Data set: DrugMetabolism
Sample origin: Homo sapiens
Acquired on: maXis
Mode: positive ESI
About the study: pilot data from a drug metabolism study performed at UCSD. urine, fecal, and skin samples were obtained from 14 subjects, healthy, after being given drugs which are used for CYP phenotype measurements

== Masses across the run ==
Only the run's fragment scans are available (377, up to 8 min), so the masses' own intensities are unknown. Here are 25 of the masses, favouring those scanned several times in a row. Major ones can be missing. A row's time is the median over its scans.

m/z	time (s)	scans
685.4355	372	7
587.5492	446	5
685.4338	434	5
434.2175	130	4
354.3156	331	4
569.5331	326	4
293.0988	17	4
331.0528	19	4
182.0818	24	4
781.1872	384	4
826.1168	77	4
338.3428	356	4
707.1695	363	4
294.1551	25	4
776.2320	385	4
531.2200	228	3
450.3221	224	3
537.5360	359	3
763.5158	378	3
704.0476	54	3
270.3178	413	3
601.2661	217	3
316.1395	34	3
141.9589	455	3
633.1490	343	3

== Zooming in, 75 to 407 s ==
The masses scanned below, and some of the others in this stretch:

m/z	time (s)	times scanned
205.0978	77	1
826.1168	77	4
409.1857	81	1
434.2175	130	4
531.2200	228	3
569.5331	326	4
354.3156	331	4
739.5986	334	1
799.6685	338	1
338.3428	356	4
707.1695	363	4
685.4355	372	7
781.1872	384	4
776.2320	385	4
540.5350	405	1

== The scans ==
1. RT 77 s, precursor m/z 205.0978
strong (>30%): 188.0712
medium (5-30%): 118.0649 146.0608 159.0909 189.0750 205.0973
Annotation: Putatively Tryptophan (C11H12N2O2, [M+H]+): NC(Cc1c[nH]c2ccccc12)C(=O)O Alternative with the same formula: O=C(O)CNCc1c[nH]c2ccccc12. (Organoheterocyclic compounds > Indoles and derivatives).
Fragment ions: 118.0649 = C8H8N+ loss of C3H5NO2; 146.0608 = C9H8NO+ loss of C2H5NO; 159.0909 = C10H11N2+ loss of CH2O2; 188.0712 = C11H10NO2+ loss of NH3; 205.0973 = precursor

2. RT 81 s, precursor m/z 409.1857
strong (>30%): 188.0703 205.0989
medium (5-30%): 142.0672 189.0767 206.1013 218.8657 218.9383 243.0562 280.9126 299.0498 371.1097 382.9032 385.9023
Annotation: Elutes with scan 1, and the two masses fit one molecule, C11H12N2O2, as [M+H]+ there and [2M+H]+ here. [2M+H]+ of C11H12N2O2; a weak lead is Tryptophan, NC(Cc1c[nH]c2ccccc12)C(=O)O or something close to it. This ion alone may not settle the call. (p = 0.66).
Fragment ions: 188.0703 = C11H10NO2+; 205.0989 = C16H13+

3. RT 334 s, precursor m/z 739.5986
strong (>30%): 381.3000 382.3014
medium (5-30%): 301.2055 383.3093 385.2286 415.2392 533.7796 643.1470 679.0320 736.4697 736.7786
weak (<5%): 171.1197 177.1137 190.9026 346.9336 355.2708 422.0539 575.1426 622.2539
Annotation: Best ion formula, uncertain: C42H84NaO8+. A better scan would help confirm this. (p = 0.84).
Fragment ions: 381.3000 = C23H41O4+; 383.3093 = C21H44NaO4+

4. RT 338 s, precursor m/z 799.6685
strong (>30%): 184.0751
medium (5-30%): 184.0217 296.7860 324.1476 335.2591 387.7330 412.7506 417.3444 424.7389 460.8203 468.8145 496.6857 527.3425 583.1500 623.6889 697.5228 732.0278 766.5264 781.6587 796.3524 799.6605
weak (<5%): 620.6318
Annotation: Likely formula C46H91N2O6P ([M+H]+, ion C46H92N2O6P+). (p = 0.76).
Fragment ions: 184.0751 = C12H10NO+; 620.6318 = C41H82NO2+ loss of C5H10NO4P; 781.6587 = C46H90N2O5P+ loss of H2O; 799.6605 = precursor

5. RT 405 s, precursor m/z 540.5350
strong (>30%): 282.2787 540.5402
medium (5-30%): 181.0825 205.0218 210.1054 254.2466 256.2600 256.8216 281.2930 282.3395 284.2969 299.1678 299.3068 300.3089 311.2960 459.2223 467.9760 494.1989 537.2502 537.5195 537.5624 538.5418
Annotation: Formula candidates: C34H70NO3+, score 0.09. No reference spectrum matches.

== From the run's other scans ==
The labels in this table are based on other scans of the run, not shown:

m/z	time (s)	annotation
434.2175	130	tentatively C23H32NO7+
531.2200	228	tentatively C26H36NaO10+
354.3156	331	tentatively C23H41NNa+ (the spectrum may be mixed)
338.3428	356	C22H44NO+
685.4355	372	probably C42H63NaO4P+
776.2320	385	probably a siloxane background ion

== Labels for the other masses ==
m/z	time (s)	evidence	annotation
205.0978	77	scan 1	putatively Tryptophan or an isomer, C11H12N2O2 [M+H]+
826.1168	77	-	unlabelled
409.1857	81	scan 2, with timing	probably [2M+H]+ of the molecule that gives 205.0978 (putatively Tryptophan or an isomer)
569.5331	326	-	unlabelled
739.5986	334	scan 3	tentatively C42H84NaO8+
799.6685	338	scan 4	probably C46H91N2O6P [M+H]+
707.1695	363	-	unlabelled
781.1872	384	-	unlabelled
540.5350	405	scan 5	unlabelled

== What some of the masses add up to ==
- At 77 s, 2 masses probably come from one molecule, putatively Tryptophan or an isomer (C11H12N2O2): 205.0978 [M+H]+ and 409.1857 [2M+H]+.